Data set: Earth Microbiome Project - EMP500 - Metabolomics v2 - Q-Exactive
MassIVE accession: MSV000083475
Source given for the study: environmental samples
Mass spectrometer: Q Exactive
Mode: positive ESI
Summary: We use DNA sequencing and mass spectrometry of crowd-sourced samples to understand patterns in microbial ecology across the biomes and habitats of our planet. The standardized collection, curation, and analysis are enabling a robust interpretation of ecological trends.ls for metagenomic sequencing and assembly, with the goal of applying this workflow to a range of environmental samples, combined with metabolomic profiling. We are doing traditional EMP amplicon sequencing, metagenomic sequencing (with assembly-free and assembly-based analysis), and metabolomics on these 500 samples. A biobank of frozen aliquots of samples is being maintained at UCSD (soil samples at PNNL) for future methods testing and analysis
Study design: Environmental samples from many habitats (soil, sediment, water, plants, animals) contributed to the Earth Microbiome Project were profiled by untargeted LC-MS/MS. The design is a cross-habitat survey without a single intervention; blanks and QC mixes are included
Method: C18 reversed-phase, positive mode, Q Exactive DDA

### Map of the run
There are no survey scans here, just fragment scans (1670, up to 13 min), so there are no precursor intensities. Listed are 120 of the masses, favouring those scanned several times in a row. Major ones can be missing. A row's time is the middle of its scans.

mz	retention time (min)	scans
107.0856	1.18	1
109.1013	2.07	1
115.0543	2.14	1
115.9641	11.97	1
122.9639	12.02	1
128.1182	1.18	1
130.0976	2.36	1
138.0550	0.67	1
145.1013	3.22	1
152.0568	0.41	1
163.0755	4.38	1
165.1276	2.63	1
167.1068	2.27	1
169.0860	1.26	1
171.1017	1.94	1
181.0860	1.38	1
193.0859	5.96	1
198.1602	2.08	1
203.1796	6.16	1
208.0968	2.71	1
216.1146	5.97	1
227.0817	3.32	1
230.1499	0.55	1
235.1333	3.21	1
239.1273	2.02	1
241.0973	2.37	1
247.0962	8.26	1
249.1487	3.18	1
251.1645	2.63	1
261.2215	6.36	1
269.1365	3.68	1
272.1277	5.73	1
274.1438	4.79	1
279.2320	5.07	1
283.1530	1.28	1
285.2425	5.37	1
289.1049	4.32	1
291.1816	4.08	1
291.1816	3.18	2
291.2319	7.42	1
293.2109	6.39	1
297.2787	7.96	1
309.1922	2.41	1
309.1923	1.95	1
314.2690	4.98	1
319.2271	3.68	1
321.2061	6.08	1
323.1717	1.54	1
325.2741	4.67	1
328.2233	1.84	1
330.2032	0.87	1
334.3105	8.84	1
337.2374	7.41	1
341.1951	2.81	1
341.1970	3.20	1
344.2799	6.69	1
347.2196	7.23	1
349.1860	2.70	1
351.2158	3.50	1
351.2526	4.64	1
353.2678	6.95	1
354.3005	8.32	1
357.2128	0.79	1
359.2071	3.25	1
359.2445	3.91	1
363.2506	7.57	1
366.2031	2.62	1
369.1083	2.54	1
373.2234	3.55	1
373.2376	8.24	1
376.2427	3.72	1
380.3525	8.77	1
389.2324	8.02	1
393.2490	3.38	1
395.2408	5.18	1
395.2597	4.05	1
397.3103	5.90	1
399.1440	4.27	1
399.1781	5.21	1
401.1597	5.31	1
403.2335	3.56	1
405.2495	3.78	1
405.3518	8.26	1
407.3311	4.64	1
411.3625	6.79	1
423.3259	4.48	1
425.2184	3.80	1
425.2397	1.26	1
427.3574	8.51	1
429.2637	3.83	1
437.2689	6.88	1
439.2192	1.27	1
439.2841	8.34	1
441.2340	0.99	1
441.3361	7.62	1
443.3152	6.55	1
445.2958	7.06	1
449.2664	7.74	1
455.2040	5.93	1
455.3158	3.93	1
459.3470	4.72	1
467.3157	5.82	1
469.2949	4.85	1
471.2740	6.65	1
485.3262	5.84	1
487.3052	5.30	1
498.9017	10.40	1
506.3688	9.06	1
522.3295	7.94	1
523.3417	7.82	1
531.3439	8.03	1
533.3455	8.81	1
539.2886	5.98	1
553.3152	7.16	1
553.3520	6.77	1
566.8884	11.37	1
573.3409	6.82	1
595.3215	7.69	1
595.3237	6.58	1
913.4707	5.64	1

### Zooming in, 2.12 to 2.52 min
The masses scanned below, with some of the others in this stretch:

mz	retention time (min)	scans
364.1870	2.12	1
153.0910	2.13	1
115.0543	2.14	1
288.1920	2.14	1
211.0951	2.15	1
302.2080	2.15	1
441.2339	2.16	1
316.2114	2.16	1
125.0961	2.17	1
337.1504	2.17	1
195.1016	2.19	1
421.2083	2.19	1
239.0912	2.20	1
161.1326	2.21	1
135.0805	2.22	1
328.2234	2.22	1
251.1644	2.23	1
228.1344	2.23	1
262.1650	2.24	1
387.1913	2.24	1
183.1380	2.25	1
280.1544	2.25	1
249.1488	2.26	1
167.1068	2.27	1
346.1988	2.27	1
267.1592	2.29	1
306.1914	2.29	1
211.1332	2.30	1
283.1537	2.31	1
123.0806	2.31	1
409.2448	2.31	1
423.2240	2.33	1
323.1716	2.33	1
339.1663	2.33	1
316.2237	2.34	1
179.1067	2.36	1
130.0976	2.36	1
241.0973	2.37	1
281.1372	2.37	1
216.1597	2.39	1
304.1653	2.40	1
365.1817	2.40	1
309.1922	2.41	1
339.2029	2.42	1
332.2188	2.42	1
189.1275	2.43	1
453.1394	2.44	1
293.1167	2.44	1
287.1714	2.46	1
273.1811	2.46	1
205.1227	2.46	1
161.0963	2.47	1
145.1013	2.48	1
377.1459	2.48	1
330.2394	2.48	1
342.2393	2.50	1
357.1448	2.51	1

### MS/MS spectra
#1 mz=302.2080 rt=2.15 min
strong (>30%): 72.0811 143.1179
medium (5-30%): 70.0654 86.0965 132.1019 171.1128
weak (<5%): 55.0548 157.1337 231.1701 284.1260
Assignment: Fragment formulas: 171.1128 C8H15N2O2+, 143.1179 C7H15N2O+, 132.1019 C6H14NO2+, 86.0965 C5H12N+, 72.0811 C4H10N+, 70.0654 C4H8N+. C14H28N3O4+; most likely C14H27N3O4 as [M+H]+. No structure assigned.
Structure candidates for C14H27N3O4 [M+H]+, most likely first: Ala-Val-Ile, CCC(C)C(NC(=O)C(NC(=O)C(C)N)C(C)C)C(=O)O 0.18; Ala-Val-Leu, CC(C)CC(NC(=O)C(NC(=O)C(C)N)C(C)C)C(=O)O 0.12; not listed 0.70

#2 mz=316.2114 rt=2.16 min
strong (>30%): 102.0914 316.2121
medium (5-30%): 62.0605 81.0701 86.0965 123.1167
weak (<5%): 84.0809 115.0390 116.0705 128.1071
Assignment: Fragments: 102.0914 C5H12NO+, 86.0965 C5H12N+. C16H30NO5+; most likely C16H29NO5 as [M+H]+. No structure assigned. Likely class: Fatty Acyls.
Structure candidates for C16H29NO5 [M+H]+, most likely first: COC(=O)CCC(=O)OCCN1C(C)(C)CC(O)CC1(C)C 0.10; CC1(C)CC(OC(=O)CCCC(=O)O)CC(C)(C)N1CCO (in silico) 0.04; COC(=O)CCC(=O)OC1CC(C)(C)N(CCO)C(C)(C)C1 (in silico) 0.04; not listed 0.82

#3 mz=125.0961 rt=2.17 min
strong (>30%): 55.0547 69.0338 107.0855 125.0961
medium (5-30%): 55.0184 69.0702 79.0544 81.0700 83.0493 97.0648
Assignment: Fragments: 107.0855 C8H11+, 79.0544 C6H7+, 69.0338 C4H5O+, 55.0547 C4H7+. Ion formula C8H13O+; adduct and structure open. May be an in-source fragment.

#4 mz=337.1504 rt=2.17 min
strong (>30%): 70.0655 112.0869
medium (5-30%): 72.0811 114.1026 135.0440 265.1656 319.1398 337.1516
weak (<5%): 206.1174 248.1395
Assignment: Fragment formulas: 135.0440 C8H7O2+, 112.0869 C5H10N3+, 70.0655 C4H8N+. Ion formula probably C15H21N4O5+.

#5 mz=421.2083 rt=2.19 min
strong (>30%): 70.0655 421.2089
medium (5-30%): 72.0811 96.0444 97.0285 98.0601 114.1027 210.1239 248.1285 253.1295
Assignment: Assigned ions: 253.1295 C11H17N4O3+, 210.1239 C10H16N3O2+, 114.1027 C5H12N3+, 98.0601 C5H8NO+, 96.0444 C5H6NO+, 70.0655 C4H8N+. Ion formula C20H29N4O6+; adduct and structure open.

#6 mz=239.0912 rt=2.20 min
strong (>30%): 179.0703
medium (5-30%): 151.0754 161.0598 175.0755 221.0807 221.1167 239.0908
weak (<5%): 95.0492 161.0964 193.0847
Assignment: Fragments: 179.0703 C10H11O3+, 175.0755 C11H11O2+, 151.0754 C9H11O2+. C12H15O5+; most likely C12H14O5 as [M+H]+. No structure assigned.

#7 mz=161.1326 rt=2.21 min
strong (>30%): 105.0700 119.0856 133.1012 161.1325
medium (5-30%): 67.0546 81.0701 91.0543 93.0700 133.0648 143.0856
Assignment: Assigned product ions: 119.0856 C9H11+, 105.0700 C8H9+, 93.0700 C7H9+, 91.0543 C7H7+, 81.0701 C6H9+, 67.0546 C5H7+. Ion formula C12H17+; adduct and structure open.

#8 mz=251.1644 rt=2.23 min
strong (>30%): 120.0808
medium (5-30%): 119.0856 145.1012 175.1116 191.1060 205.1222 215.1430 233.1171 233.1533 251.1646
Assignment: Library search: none. No confident formula. Low-mass fragments fit 145.1012 C11H13+, 119.0856 C9H11+.

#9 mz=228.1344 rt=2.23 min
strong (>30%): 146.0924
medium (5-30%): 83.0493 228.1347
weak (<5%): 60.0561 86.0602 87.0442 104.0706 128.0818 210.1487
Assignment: Fragments: 146.0924 C5H12N3O2+, 87.0442 C4H7O2+, 83.0493 C5H7O+. C10H18N3O3+; most likely C10H17N3O3 as [M+H]+. No structure assigned.

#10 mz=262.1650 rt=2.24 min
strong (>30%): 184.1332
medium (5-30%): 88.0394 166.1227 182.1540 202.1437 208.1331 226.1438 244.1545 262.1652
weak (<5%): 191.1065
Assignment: Peaks explained: 226.1438 C12H20NO3+, 202.1437 C10H20NO3+, 184.1332 C10H18NO2+, 182.1540 C11H20NO+, 166.1227 C10H16NO+, 88.0394 C3H6NO2+. Ion formula C12H24NO5+; adduct and structure open.

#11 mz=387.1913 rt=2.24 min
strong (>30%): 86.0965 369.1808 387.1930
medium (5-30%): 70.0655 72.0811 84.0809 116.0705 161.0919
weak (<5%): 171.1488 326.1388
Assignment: Peaks explained: 369.1808 C21H25N2O4+, 116.0705 C5H10NO2+, 86.0965 C5H12N+, 72.0811 C4H10N+. C21H27N2O5+; most likely C21H26N2O5 as [M+H]+. No structure assigned.

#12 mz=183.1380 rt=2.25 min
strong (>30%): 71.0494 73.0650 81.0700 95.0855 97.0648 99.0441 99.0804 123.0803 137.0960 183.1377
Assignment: Peaks explained: 99.0441 C5H7O2+, 71.0494 C4H7O+. Ion formula C11H19O2+; adduct and structure open.

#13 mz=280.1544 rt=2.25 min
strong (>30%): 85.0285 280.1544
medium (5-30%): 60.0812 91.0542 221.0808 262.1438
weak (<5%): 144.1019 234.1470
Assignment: Peaks explained: 221.0808 C12H13O4+, 85.0285 C4H5O2+, 60.0812 C3H10N+. Putatively Phenylacetyl-carnitine (C15H22NO4, [M]+): C(CC(=O)O)(C[N+](C)(C)C)OC(=O)Cc1ccccc1

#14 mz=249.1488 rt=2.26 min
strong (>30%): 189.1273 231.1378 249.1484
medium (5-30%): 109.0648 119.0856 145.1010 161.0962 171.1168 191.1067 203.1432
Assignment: Assigned ions: 231.1378 C15H19O2+, 189.1273 C13H17O+. Level 4: C15H21O3+.

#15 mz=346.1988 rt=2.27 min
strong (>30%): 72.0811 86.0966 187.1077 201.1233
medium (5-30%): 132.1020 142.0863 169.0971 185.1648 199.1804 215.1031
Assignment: Fragment formulas: 201.1233 C9H17N2O3+, 187.1077 C8H15N2O3+, 86.0966 C5H12N+, 72.0811 C4H10N+. C15H28N3O6+; most likely C15H27N3O6 as [M+H]+. No structure assigned. Likely class: Polypeptides.
Structure candidates for C15H27N3O6 [M+H]+, most likely first: Val-Asp-Ile, CCC(C)C(NC(=O)C(CC(=O)O)NC(=O)C(N)C(C)C)C(=O)O 0.09; Val-Asp-Leu, CC(C)CC(NC(=O)C(CC(=O)O)NC(=O)C(N)C(C)C)C(=O)O 0.07; not listed 0.84

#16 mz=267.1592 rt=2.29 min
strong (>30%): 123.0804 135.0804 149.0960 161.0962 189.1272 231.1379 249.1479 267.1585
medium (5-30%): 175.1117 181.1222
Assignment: Assigned product ions: 249.1479 C15H21O3+, 231.1379 C15H19O2+, 189.1272 C13H17O+. The ion is best explained as C15H23O4+.

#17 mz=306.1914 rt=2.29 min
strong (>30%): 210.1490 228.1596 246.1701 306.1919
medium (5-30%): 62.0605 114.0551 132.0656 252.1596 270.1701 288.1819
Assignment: Fragments: 246.1701 C12H24NO4+, 228.1596 C12H22NO3+, 210.1490 C12H20NO2+. C14H28NO6+; most likely C14H27NO6 as [M+H]+. No structure assigned.

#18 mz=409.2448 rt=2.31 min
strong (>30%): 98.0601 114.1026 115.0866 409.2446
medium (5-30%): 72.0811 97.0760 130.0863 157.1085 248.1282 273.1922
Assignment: Fragments: 248.1282 C14H18NO3+, 130.0863 C6H12NO2+, 115.0866 C5H11N2O+, 114.1026 C5H12N3+, 98.0601 C5H8NO+, 72.0811 C4H10N+. C20H33N4O5+; most likely C20H32N4O5 as [M+H]+. No structure assigned.

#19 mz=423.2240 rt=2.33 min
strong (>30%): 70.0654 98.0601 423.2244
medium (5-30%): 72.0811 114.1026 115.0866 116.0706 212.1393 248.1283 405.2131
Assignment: Assigned product ions: 98.0601 C5H8NO+, 70.0654 C4H8N+. C20H31N4O6+; most likely C20H30N4O6 as [M+H]+. No structure assigned.

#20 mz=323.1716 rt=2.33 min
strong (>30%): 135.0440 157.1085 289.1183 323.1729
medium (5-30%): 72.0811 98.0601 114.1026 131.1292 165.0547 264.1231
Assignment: Assigned product ions: 157.1085 C6H13N4O+, 135.0440 C8H7O2+, 72.0811 C4H10N+. C15H23N4O4+; most likely C15H22N4O4 as [M+H]+. No structure assigned.
Structure candidates for C15H22N4O4 [M+H]+, most likely first: COc1ccc(C(=O)C(O)C(=O)NCCCCNC(=N)N)cc1 (in silico) 0.19; not listed 0.81

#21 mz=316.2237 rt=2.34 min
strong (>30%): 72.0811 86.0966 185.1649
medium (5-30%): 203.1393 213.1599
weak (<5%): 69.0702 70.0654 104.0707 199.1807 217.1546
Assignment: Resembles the [M+H]+ spectrum of H-Leu-Ile-OH (CCC(C)C(NC(=O)C(N)CC(C)C)C(=O)O, m/z 245.1860); the precursor differs by +C3H5NO. Ion C15H30N3O4+, neutral C15H29N3O4. The scaffold is a hypothesis.

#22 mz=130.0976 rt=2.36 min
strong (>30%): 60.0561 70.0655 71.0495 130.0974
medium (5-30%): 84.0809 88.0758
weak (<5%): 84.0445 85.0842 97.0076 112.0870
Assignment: Assigned ions: 88.0758 C4H10NO+, 84.0445 C4H6NO+, 71.0495 C4H7O+, 70.0655 C4H8N+. C5H12N3O+; most likely C5H11N3O as [M+H]+. No structure assigned.
Structure candidates for C5H11N3O [M+H]+, most likely first: 4-guanidinobutanal, N=C(N)NCCCC=O 0.15; 2-hydroxypyrrolidine-1-carboximidamide, N=C(N)N1CCCC1O 0.15; not listed 0.70

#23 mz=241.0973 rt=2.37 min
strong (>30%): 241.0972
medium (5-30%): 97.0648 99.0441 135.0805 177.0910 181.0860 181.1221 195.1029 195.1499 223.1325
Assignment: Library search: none. No confident formula. Low-mass fragments fit 135.0805 C9H11O+, 99.0441 C5H7O2+, 97.0648 C6H9O+.

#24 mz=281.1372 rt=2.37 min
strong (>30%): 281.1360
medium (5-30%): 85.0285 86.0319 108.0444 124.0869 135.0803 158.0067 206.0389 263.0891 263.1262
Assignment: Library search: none. No confident formula. Mass differences fit H2O to 263.1262, C6H10O4 to 135.0803. Low-mass fragments fit 135.0803 C9H11O+, 124.0869 C6H10N3+, 108.0444 C6H6NO+, 85.0285 C4H5O2+.

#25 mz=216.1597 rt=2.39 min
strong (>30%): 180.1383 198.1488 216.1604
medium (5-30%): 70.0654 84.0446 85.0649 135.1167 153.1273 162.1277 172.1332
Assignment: Fragment formulas: 198.1488 C11H20NO2+, 180.1383 C11H18NO+, 70.0654 C4H8N+. C11H22NO3+; most likely C11H21NO3 as [M+H]+. No structure assigned.

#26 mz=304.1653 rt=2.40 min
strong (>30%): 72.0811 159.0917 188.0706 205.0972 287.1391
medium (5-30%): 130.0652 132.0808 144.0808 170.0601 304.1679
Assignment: Marker ions: 72.0811 valine immonium. [M+H]+ of C16H21N3O3. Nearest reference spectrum Val-trp, CC(C)C(N)C(=O)NC(Cc1c[nH]c2ccccc12)C(=O)O; the fit is partial, so an isomer is as likely. (Organic acids and derivatives > Carboxylic acids and derivatives)

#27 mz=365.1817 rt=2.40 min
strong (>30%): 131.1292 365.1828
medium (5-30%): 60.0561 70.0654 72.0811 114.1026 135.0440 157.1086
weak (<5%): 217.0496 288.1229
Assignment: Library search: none. Formula candidates: C17H25N4O5+ 0.25. Low-mass fragments fit 157.1086 C6H13N4O+, 131.1292 C5H15N4+, 114.1026 C5H12N3+, 72.0811 C4H10N+, 70.0654 C4H8N+.

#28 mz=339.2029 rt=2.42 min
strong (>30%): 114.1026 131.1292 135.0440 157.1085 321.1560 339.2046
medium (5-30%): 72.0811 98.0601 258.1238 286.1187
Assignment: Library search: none. No confident formula. Low-mass fragments fit 157.1085 C6H13N4O+, 131.1292 C5H15N4+, 114.1026 C5H12N3+, 98.0601 C5H8NO+, 72.0811 C4H10N+.

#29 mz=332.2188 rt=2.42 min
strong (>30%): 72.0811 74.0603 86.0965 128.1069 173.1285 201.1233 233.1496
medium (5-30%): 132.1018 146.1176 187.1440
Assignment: Assigned product ions: 173.1285 C8H17N2O2+, 72.0811 C4H10N+. C15H30N3O5+; most likely C15H29N3O5 as [M+H]+. No structure assigned. Likely class: Polypeptides.
Structure candidates for C15H29N3O5 [M+H]+, most likely first: Val-Thr-Leu, CC(C)CC(NC(=O)C(NC(=O)C(N)C(C)C)C(C)O)C(=O)O 0.16; Val-Thr-Ile, CCC(C)C(NC(=O)C(NC(=O)C(N)C(C)C)C(C)O)C(=O)O 0.06; not listed 0.78

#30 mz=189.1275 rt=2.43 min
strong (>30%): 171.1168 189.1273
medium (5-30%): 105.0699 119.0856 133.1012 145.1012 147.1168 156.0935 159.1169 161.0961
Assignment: Peaks explained: 171.1168 C13H15+, 161.0961 C11H13O+, 145.1012 C11H13+, 119.0856 C9H11+. Ion formula C13H17O+; adduct and structure open.

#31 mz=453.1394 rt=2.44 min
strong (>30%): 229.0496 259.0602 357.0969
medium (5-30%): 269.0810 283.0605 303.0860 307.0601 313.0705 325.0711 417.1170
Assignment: Fragments: 357.0969 C19H17O7+, 259.0602 C14H11O5+, 229.0496 C13H9O4+. C21H25O11+; most likely C21H24O11 as [M+H]+. No structure assigned.

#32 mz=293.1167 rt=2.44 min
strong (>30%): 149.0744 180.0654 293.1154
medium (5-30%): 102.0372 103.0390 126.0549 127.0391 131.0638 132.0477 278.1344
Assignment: Assigned ions: 180.0654 C9H10NO3+, 149.0744 C5H13N2OS+, 131.0638 C5H11N2S+, 126.0549 C6H8NO2+, 103.0390 C4H7O3+, 102.0372 C4H8NS+. Ion formula C11H21N2O5S+; adduct and structure open.

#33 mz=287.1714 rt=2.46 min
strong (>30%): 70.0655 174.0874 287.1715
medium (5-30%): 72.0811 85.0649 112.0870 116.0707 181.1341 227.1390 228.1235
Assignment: Fragments: 227.1390 C11H19N2O3+, 174.0874 C6H12N3O3+, 70.0655 C4H8N+. C12H23N4O4+; most likely C12H22N4O4 as [M+H]+. No structure assigned. Likely class: Carboxylic acids and derivatives.

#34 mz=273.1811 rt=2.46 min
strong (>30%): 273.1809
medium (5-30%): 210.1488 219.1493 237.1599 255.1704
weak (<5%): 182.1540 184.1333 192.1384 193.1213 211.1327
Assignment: Assigned product ions: 255.1704 C13H23N2O3+, 237.1599 C13H21N2O2+, 219.1493 C13H19N2O+. C13H25N2O4+; most likely C13H24N2O4 as [M+H]+. No structure assigned.

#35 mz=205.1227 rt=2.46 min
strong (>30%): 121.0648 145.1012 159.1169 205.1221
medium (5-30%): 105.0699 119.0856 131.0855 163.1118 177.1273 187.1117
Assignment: Fragments: 159.1169 C12H15+, 145.1012 C11H13+, 121.0648 C8H9O+. Level 4: C13H17O2+.

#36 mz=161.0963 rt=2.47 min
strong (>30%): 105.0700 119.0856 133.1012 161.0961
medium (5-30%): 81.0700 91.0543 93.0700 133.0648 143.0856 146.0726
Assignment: Fragment formulas: 119.0856 C9H11+, 105.0700 C8H9+, 91.0543 C7H7+. Ion formula C11H13O+; adduct and structure open.

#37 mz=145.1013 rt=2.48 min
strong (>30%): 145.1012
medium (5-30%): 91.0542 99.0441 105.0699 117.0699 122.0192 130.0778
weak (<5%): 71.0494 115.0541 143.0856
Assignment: Assigned product ions: 117.0699 C9H9+, 105.0699 C8H9+, 91.0542 C7H7+. Ion formula probably C11H13+.

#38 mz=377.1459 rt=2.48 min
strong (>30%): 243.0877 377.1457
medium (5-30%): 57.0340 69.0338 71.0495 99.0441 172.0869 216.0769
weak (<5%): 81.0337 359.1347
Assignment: Peaks explained: 243.0877 C12H11N4O2+, 69.0338 C4H5O+. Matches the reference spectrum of Riboflavin. Formula C17H20N4O6, ion [M+H]+, structure Cc1cc2nc3c(=O)[nH]c(=O)nc-3n(CC(O)C(O)C(O)CO)c2cc1C. Class: Organoheterocyclic compounds / Pteridines and derivatives.

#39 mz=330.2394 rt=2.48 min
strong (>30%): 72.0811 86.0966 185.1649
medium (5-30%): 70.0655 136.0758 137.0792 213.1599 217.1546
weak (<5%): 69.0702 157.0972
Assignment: Fragment formulas: 185.1649 C10H21N2O+, 86.0966 C5H12N+. C16H32N3O4+; most likely C16H31N3O4 as [M+H]+. No structure assigned.
Structure candidates for C16H31N3O4 [M+H]+, most likely first: Leu-Val-Val, CC(C)CC(N)C(=O)NC(C(=O)NC(C(=O)O)C(C)C)C(C)C 0.11; Ile-Val-Val, CCC(C)C(N)C(=O)NC(C(=O)NC(C(=O)O)C(C)C)C(C)C 0.05; Val-Ile-Val, CCC(C)C(NC(=O)C(N)C(C)C)C(=O)NC(C(=O)O)C(C)C 0.05; Val-Leu-Val, CC(C)CC(NC(=O)C(N)C(C)C)C(=O)NC(C(=O)O)C(C)C 0.03; not listed 0.76

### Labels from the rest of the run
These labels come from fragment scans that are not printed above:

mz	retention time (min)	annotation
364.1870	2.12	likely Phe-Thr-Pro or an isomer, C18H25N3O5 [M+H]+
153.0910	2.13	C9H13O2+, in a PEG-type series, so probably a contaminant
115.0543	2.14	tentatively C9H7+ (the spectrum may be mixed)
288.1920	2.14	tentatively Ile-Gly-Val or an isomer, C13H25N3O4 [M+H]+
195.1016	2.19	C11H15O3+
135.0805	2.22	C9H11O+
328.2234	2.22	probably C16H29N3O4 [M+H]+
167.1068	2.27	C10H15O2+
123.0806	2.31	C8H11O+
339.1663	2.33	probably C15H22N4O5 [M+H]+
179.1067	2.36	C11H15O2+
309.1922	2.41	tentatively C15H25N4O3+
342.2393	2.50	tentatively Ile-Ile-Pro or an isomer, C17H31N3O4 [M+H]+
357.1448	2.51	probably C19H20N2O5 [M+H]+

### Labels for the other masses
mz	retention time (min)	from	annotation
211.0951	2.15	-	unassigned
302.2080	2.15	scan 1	probably C14H27N3O4 [M+H]+
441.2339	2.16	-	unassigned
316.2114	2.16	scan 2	probably C16H29NO5 [M+H]+
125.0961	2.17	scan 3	C8H13O+
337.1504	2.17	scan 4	tentatively C15H21N4O5+
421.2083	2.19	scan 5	C20H29N4O6+
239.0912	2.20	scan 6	probably C12H14O5 [M+H]+
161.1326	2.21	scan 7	C12H17+
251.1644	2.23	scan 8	unassigned
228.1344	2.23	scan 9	probably C10H17N3O3 [M+H]+
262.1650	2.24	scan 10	C12H24NO5+
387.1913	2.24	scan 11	probably C21H26N2O5 [M+H]+
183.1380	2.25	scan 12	C11H19O2+
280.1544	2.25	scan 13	putatively Phenylacetyl-carnitine, C15H22NO4 [M]+
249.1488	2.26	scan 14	C15H21O3+
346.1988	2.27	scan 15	probably C15H27N3O6 [M+H]+
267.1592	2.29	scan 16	C15H23O4+
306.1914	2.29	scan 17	probably C14H27NO6 [M+H]+
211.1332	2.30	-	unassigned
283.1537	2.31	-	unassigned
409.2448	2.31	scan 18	probably C20H32N4O5 [M+H]+
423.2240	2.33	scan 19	probably C20H30N4O6 [M+H]+
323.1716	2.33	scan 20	probably C15H22N4O4 [M+H]+
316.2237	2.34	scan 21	probably C15H29N3O4 [M+H]+
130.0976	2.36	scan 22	probably C5H11N3O [M+H]+
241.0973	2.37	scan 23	unassigned
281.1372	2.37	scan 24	unassigned
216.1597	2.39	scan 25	probably C11H21NO3 [M+H]+
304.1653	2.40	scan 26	tentatively Val-trp or an isomer, C16H21N3O3 [M+H]+
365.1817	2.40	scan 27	unassigned
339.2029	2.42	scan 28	unassigned
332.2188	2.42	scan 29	probably C15H29N3O5 [M+H]+
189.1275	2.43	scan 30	C13H17O+
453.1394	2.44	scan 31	probably C21H24O11 [M+H]+
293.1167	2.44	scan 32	C11H21N2O5S+
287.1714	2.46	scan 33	probably C12H22N4O4 [M+H]+
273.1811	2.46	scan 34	probably C13H24N2O4 [M+H]+
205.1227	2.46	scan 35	C13H17O2+
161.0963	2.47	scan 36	C11H13O+
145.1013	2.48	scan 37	tentatively C11H13+
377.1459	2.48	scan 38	putatively Riboflavin, C17H20N4O6 [M+H]+
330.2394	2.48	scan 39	probably C16H31N3O4 [M+H]+